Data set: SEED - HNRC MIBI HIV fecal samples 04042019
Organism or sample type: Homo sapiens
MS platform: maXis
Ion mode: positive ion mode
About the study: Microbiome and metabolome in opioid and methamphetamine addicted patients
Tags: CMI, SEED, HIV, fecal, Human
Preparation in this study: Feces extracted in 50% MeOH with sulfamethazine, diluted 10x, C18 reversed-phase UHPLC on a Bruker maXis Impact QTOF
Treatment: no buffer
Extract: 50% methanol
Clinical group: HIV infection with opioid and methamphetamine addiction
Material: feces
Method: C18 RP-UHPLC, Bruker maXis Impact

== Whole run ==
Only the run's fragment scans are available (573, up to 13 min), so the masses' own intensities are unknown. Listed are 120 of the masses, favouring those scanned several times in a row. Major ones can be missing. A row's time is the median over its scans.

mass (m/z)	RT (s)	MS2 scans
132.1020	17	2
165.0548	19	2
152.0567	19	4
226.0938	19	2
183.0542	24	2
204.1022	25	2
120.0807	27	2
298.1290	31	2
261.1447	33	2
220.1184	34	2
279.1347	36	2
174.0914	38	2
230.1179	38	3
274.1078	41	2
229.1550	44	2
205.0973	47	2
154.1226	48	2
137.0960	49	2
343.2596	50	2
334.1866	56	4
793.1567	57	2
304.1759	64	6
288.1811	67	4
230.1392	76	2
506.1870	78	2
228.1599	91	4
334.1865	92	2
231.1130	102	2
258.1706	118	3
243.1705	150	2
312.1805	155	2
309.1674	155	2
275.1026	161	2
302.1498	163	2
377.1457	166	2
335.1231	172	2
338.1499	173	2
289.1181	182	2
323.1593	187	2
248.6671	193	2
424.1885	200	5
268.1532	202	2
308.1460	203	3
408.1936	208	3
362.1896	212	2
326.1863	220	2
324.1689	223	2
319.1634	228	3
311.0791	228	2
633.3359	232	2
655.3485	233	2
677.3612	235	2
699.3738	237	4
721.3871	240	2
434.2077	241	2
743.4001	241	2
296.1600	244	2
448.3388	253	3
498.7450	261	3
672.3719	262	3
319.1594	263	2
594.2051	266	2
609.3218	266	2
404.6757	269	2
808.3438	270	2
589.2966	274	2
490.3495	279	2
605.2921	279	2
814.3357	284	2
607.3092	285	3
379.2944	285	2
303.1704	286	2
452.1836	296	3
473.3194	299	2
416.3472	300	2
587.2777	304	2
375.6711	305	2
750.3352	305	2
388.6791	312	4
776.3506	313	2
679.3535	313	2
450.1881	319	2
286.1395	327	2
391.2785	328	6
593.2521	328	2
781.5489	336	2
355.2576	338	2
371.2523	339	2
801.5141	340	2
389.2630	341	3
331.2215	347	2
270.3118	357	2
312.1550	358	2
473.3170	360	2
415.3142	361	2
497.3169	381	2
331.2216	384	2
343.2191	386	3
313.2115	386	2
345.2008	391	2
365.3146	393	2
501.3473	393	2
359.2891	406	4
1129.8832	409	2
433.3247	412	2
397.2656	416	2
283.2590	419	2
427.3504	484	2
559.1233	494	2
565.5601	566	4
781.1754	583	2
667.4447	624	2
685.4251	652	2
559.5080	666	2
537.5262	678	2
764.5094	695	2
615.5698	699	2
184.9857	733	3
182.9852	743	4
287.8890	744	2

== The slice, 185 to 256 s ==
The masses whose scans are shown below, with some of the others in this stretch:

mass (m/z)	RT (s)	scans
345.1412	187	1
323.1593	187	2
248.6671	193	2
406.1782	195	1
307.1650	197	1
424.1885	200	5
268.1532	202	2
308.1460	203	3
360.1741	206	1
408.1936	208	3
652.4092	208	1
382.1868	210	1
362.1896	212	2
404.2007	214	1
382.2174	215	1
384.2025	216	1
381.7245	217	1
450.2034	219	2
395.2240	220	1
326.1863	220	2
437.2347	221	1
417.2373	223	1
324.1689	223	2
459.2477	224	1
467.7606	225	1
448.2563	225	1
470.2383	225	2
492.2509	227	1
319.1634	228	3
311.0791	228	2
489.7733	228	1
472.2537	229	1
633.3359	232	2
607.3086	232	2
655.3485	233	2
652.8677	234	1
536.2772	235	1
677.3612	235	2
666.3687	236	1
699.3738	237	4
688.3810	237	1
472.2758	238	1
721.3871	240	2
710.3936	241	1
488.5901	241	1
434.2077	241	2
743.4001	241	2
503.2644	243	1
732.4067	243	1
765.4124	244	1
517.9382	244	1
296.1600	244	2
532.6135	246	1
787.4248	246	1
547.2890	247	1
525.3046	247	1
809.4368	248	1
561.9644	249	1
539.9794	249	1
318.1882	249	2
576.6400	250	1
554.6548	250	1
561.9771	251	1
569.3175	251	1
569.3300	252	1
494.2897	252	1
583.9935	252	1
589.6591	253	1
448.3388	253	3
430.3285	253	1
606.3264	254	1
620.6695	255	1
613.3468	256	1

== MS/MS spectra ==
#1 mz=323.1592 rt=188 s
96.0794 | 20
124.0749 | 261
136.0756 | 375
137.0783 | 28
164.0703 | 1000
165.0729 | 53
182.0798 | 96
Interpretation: The ion is C16H23N2O5+.
Fragment ions:
  124.0749: C7H10NO+
  136.0756: C8H10NO+
  164.0703: C9H10NO2+
  182.0798: C9H12NO3+

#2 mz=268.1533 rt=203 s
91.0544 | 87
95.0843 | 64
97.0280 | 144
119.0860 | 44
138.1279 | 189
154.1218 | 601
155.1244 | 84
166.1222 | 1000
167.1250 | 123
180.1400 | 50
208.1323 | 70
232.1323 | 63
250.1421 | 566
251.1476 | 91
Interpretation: Ion C14H22NO4+, likely [M+H]+ of C14H21NO4; structure open.
Fragment ions:
  91.0544: C7H7+
  95.0843: C7H11+
  97.0280: C5H5O2+
  119.0860: C9H11+
  138.1279: C9H16N+
  154.1218: C9H16NO+
  166.1222: C10H16NO+
  208.1323: C12H18NO2+
  232.1323: C14H18NO2+
  250.1421: C14H20NO3+

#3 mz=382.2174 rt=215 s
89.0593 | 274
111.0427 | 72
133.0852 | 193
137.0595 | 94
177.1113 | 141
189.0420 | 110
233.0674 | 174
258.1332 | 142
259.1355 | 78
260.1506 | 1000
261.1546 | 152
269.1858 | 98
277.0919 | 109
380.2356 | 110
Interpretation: Fragments with one fitting formula: 89.0593 C4H9O2+.

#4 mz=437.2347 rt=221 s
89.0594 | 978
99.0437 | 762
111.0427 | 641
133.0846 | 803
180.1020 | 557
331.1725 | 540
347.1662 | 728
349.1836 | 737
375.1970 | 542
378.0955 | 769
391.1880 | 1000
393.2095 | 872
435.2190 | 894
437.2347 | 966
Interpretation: Fragments with one fitting formula: 89.0594 C4H9O2+.

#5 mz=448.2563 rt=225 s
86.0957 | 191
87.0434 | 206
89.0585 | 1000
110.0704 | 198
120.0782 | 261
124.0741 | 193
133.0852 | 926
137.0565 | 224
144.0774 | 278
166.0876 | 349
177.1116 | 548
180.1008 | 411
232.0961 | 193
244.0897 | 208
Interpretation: Fragments with one fitting formula: 89.0585 C4H9O2+, 87.0434 C4H7O2+, 86.0957 C5H12N+.

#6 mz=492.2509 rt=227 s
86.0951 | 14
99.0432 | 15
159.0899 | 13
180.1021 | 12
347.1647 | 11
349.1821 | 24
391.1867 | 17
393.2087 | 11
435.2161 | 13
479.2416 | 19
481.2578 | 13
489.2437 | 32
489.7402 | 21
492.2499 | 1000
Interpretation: Fragments with one fitting formula: 86.0951 C5H12N+.

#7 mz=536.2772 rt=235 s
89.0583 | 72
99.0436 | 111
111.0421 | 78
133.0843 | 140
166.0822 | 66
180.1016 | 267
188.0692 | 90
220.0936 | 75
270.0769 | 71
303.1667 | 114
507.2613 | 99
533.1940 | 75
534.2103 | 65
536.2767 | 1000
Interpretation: Fragments with one fitting formula: 89.0583 C4H9O2+.

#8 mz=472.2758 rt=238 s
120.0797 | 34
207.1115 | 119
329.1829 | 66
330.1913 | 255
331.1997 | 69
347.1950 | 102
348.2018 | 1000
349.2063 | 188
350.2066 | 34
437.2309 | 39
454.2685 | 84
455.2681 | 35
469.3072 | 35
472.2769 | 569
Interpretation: No annotation.

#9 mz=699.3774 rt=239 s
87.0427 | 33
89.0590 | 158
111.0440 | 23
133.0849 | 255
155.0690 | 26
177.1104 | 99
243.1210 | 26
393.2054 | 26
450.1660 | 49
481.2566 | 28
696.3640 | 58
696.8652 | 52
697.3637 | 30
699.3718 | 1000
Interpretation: Fragments with one fitting formula: 89.0590 C4H9O2+, 87.0427 C4H7O2+.

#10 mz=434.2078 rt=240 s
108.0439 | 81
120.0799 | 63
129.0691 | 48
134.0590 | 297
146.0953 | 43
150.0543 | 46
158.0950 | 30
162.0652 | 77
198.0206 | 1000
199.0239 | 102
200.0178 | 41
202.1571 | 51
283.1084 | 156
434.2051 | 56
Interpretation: Likely CC(=O)Nc1ccc(S(=O)(=O)N(CC(C)C)CC(O)C(N)Cc2ccccc2)cc1 (C22H31N3O4S, [M+H]+). Likely class: Benzene and substituted derivatives.
Candidates for C22H31N3O4S [M+H]+, with the chance of each:
  CC(=O)Nc1ccc(S(=O)(=O)N(CC(C)C)CC(O)C(N)Cc2ccccc2)cc1 0.77
  other 0.23
Fragment ions:
  108.0439: C6H6NO+
  120.0799: C8H10N+
  129.0691: C10H9+
  134.0590: C8H8NO+
  146.0953: C10H12N+
  150.0543: C8H8NO2+
  162.0652: C8H8N3O+
  198.0206: C8H8NO3S+
  200.0178: C11H6NOS+
  283.1084: C16H15N2O3+

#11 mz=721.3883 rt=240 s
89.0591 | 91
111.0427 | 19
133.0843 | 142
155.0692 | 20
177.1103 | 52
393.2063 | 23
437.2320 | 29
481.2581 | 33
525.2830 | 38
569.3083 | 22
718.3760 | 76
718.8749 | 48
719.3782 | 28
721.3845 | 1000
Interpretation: Fragments with one fitting formula: 89.0591 C4H9O2+.

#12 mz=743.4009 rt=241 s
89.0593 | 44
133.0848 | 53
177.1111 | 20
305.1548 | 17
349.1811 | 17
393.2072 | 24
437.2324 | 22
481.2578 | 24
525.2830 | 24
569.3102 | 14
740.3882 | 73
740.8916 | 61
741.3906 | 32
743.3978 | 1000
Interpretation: Fragments with one fitting formula: 89.0593 C4H9O2+.

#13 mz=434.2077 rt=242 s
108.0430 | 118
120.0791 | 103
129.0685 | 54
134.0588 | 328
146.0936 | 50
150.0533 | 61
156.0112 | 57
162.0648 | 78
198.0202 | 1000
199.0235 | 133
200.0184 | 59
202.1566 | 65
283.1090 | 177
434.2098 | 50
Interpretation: Likely CC(=O)Nc1ccc(S(=O)(=O)N(CC(C)C)CC(O)C(N)Cc2ccccc2)cc1 (C22H31N3O4S, [M+H]+). Likely class: Benzene and substituted derivatives.
Candidates for C22H31N3O4S [M+H]+, with the chance of each:
  CC(=O)Nc1ccc(S(=O)(=O)N(CC(C)C)CC(O)C(N)Cc2ccccc2)cc1 0.76
  other 0.24
Fragment ions:
  108.0430: C6H6NO+
  129.0685: C10H9+
  134.0588: C8H8NO+
  156.0112: C6H6NO2S+
  162.0648: C8H8N3O+
  434.2098: C22H32N3O4S+ precursor

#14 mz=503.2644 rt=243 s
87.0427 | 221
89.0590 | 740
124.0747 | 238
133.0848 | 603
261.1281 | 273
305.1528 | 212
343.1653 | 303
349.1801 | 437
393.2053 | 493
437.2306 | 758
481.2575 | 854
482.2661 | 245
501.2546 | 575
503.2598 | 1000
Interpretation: Tentative composition C26H40NaO8+. Another ion of the same compound would help confirm this.
Fragment ions:
  87.0427: C4H7O2+
  89.0590: C4H9O2+
  133.0848: C6H13O3+
  261.1281: C19H17O+
  349.1801: C23H25O3+
  503.2598: C26H40NaO8+ precursor

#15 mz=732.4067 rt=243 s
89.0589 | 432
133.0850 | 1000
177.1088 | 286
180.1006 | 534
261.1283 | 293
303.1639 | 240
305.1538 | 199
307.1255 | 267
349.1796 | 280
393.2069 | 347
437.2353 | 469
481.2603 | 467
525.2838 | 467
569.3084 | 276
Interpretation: Fragments with one fitting formula: 89.0589 C4H9O2+.

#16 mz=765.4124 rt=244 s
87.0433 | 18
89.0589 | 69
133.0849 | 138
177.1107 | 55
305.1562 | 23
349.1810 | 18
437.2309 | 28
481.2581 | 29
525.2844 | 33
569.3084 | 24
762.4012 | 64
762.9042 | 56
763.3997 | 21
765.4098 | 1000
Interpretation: Fragments with one fitting formula: 89.0589 C4H9O2+, 87.0433 C4H7O2+.

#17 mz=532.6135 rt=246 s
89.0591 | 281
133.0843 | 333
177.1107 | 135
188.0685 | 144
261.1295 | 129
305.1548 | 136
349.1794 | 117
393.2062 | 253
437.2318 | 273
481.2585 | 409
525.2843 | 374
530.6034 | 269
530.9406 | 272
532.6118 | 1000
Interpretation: Fragments with one fitting formula: 89.0591 C4H9O2+.

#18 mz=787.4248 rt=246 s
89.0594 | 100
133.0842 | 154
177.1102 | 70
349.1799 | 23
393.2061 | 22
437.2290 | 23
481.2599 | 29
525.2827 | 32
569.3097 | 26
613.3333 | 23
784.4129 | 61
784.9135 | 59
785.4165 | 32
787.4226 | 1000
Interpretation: Fragments with one fitting formula: 89.0594 C4H9O2+.

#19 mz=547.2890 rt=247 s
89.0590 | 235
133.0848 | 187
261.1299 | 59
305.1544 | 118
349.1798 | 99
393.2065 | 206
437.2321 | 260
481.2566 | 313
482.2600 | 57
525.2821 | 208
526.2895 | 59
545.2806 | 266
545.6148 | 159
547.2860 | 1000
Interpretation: Fragments with one fitting formula: 89.0590 C4H9O2+.

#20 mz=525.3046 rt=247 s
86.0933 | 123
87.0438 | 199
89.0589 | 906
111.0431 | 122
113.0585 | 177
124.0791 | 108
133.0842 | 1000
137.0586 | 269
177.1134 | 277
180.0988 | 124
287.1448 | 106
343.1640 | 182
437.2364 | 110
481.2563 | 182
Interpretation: Fragments with one fitting formula: 89.0589 C4H9O2+, 87.0438 C4H7O2+.

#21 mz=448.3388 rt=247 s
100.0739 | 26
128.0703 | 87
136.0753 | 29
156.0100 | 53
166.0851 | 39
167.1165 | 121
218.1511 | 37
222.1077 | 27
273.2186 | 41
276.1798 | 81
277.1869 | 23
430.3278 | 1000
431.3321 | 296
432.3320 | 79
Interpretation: The ion is C27H46NO4+. Likely class: Steroids and steroid derivatives. This scan alone may not settle the call.
Fragment ions:
  128.0703: C6H10NO2+
  430.3278: C27H44NO3+

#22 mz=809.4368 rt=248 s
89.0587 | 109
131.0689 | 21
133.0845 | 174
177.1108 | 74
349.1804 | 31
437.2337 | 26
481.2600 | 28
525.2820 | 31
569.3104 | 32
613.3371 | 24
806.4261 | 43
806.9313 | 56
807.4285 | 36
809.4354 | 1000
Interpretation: Fragments with one fitting formula: 89.0587 C4H9O2+.

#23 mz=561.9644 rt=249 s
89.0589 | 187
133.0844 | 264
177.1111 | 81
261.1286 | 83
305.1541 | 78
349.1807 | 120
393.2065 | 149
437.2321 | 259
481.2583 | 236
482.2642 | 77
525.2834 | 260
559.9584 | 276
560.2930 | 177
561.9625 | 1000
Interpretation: Fragments with one fitting formula: 89.0589 C4H9O2+.

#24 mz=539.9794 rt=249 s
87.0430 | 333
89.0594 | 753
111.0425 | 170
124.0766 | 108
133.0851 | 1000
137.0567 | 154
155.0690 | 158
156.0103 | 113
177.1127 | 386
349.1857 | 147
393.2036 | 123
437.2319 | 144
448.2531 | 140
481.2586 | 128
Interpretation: Fragments with one fitting formula: 124.0766 C7H10NO+, 89.0594 C4H9O2+, 87.0430 C4H7O2+.

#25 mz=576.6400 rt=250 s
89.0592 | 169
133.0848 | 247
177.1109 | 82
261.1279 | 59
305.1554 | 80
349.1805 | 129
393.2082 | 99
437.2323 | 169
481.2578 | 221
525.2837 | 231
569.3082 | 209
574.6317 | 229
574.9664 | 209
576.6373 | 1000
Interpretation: Fragments with one fitting formula: 89.0592 C4H9O2+.

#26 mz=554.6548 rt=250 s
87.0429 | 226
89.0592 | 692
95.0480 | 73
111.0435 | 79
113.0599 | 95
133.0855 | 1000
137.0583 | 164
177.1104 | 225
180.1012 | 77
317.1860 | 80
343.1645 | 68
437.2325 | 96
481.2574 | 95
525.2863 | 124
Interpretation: Fragments with one fitting formula: 89.0592 C4H9O2+, 87.0429 C4H7O2+.

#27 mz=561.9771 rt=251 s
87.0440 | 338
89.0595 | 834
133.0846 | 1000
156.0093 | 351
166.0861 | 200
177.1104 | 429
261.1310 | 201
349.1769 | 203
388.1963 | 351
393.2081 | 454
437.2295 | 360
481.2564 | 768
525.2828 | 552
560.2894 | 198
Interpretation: Fragments with one fitting formula: 89.0595 C4H9O2+, 87.0440 C4H7O2+.

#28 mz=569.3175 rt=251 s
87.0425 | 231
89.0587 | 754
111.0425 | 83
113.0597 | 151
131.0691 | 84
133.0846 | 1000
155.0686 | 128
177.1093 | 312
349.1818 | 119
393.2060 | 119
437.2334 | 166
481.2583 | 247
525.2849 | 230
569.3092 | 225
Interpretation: Fragments with one fitting formula: 89.0587 C4H9O2+.

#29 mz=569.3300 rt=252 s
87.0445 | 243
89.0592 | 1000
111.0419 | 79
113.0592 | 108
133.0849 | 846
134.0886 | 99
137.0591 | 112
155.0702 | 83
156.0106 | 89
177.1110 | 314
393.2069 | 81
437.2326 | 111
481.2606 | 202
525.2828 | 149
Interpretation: Fragments with one fitting formula: 89.0592 C4H9O2+, 87.0445 C4H7O2+.

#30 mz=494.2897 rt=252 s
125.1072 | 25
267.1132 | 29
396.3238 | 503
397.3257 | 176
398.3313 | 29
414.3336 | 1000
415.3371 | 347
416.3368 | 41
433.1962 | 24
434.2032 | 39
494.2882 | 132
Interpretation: Ion C27H44NO5S+, likely [M+H]+ of C27H43NO5S; structure open.
Fragment ions:
  396.3238: C27H42NO+
  414.3336: C27H44NO2+
  494.2882: C27H44NO5S+ precursor

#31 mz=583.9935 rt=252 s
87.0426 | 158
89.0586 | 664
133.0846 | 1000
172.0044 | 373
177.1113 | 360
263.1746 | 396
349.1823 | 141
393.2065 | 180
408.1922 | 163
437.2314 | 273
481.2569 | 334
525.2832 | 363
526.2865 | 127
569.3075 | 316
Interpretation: Fragments with one fitting formula: 89.0586 C4H9O2+, 87.0426 C4H7O2+.

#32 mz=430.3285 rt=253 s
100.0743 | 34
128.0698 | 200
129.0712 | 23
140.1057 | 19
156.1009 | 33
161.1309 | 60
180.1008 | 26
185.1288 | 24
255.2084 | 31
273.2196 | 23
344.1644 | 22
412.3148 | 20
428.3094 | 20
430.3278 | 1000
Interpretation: The ion is C27H44NO3+. This scan alone may not settle the call.
Fragment ions:
  100.0743: C5H10NO+
  128.0698: C6H10NO2+
  140.1057: C8H14NO+
  156.1009: C8H14NO2+
  180.1008: C10H14NO2+
  255.2084: C19H27+
  273.2196: C19H29O+
  430.3278: C27H44NO3+ precursor

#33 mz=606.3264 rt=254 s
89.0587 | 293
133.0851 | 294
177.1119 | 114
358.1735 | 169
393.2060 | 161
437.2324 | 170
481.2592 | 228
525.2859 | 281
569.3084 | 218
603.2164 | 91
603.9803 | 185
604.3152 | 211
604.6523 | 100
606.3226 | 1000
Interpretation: Fragments with one fitting formula: 89.0587 C4H9O2+.

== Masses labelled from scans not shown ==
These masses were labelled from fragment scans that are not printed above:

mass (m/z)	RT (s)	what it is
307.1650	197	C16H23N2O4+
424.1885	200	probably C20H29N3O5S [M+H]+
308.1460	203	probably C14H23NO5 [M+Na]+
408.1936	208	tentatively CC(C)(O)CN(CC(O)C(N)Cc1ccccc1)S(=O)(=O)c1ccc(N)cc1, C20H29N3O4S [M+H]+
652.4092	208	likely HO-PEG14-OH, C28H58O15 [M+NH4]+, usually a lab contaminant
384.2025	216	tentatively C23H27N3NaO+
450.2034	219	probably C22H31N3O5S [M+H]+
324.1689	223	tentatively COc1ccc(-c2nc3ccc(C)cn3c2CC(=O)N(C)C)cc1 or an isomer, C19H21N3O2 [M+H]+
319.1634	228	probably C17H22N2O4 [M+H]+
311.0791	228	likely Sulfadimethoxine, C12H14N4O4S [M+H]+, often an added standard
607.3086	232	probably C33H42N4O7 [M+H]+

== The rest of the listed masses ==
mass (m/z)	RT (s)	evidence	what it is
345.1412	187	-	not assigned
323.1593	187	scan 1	C16H23N2O5+
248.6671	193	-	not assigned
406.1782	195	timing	probably [M+H-H2O]+ of the molecule that gives 424.1885 (C20H29N3O5S)
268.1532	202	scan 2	probably C14H21NO4 [M+H]+
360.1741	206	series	likely an ethoxylated polymer, in a series 44.026 Da apart in neutral mass
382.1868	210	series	likely an ethoxylated polymer, in a series 44.026 Da apart in neutral mass
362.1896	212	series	likely an ethoxylated polymer, in a series 44.026 Da apart in neutral mass
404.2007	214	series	likely an ethoxylated polymer, in a series 44.026 Da apart in neutral mass
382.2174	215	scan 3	not assigned
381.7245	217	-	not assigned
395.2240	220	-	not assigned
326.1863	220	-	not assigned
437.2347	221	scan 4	not assigned
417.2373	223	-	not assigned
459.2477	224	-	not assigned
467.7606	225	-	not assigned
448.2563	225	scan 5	not assigned
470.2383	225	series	likely an ethoxylated polymer, in a series 44.026 Da apart in neutral mass
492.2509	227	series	likely an ethoxylated polymer, in a series 44.026 Da apart in neutral mass
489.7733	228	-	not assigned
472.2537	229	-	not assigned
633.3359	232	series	likely an ethoxylated polymer, in a series 44.026 Da apart in neutral mass
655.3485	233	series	likely an ethoxylated polymer, in a series 44.026 Da apart in neutral mass
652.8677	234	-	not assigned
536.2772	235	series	likely an ethoxylated polymer, in a series 44.026 Da apart in neutral mass
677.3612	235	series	likely an ethoxylated polymer, in a series 44.026 Da apart in neutral mass
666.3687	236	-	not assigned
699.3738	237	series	likely an ethoxylated polymer, in a series 44.026 Da apart in neutral mass
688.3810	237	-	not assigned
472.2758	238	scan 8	not assigned
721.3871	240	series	likely an ethoxylated polymer, in a series 44.026 Da apart in neutral mass
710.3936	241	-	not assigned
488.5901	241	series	likely an ethoxylated polymer, in a series 44.026 Da apart in neutral mass
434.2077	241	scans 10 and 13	likely CC(=O)Nc1ccc(S(=O)(=O)N(CC(C)C)CC(O)C(N)Cc2ccccc2)cc1, C22H31N3O4S [M+H]+
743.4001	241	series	likely an ethoxylated polymer, in a series 44.026 Da apart in neutral mass
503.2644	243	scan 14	tentatively C26H40NaO8+, in a PEG-type series, so probably a contaminant
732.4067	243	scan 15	not assigned
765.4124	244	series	likely an ethoxylated polymer, in a series 44.026 Da apart in neutral mass
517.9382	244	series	likely an ethoxylated polymer, in a series 44.026 Da apart in neutral mass
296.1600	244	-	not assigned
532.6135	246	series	likely an ethoxylated polymer, in a series 44.026 Da apart in neutral mass
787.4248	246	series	likely an ethoxylated polymer, in a series 44.026 Da apart in neutral mass
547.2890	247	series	likely an ethoxylated polymer, in a series 44.026 Da apart in neutral mass
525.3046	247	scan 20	not assigned
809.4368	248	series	likely an ethoxylated polymer, in a series 44.026 Da apart in neutral mass
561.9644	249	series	likely an ethoxylated polymer, in a series 44.026 Da apart in neutral mass
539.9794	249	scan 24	not assigned
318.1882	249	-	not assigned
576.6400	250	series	likely an ethoxylated polymer, in a series 44.026 Da apart in neutral mass
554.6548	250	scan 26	not assigned
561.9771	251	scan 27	not assigned
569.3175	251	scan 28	not assigned
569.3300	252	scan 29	not assigned
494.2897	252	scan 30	probably C27H43NO5S [M+H]+
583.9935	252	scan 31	not assigned
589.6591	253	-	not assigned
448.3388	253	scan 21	probably C27H46NO4+
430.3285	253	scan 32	probably C27H44NO3+
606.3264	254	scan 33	not assigned
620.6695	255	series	likely an ethoxylated polymer, in a series 44.026 Da apart in neutral mass
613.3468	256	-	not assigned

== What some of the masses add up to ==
- At 200 s, 2 masses probably come from one molecule, C20H29N3O5S: 424.1885 [M+H]+ and 406.1782 [M+H-H2O]+.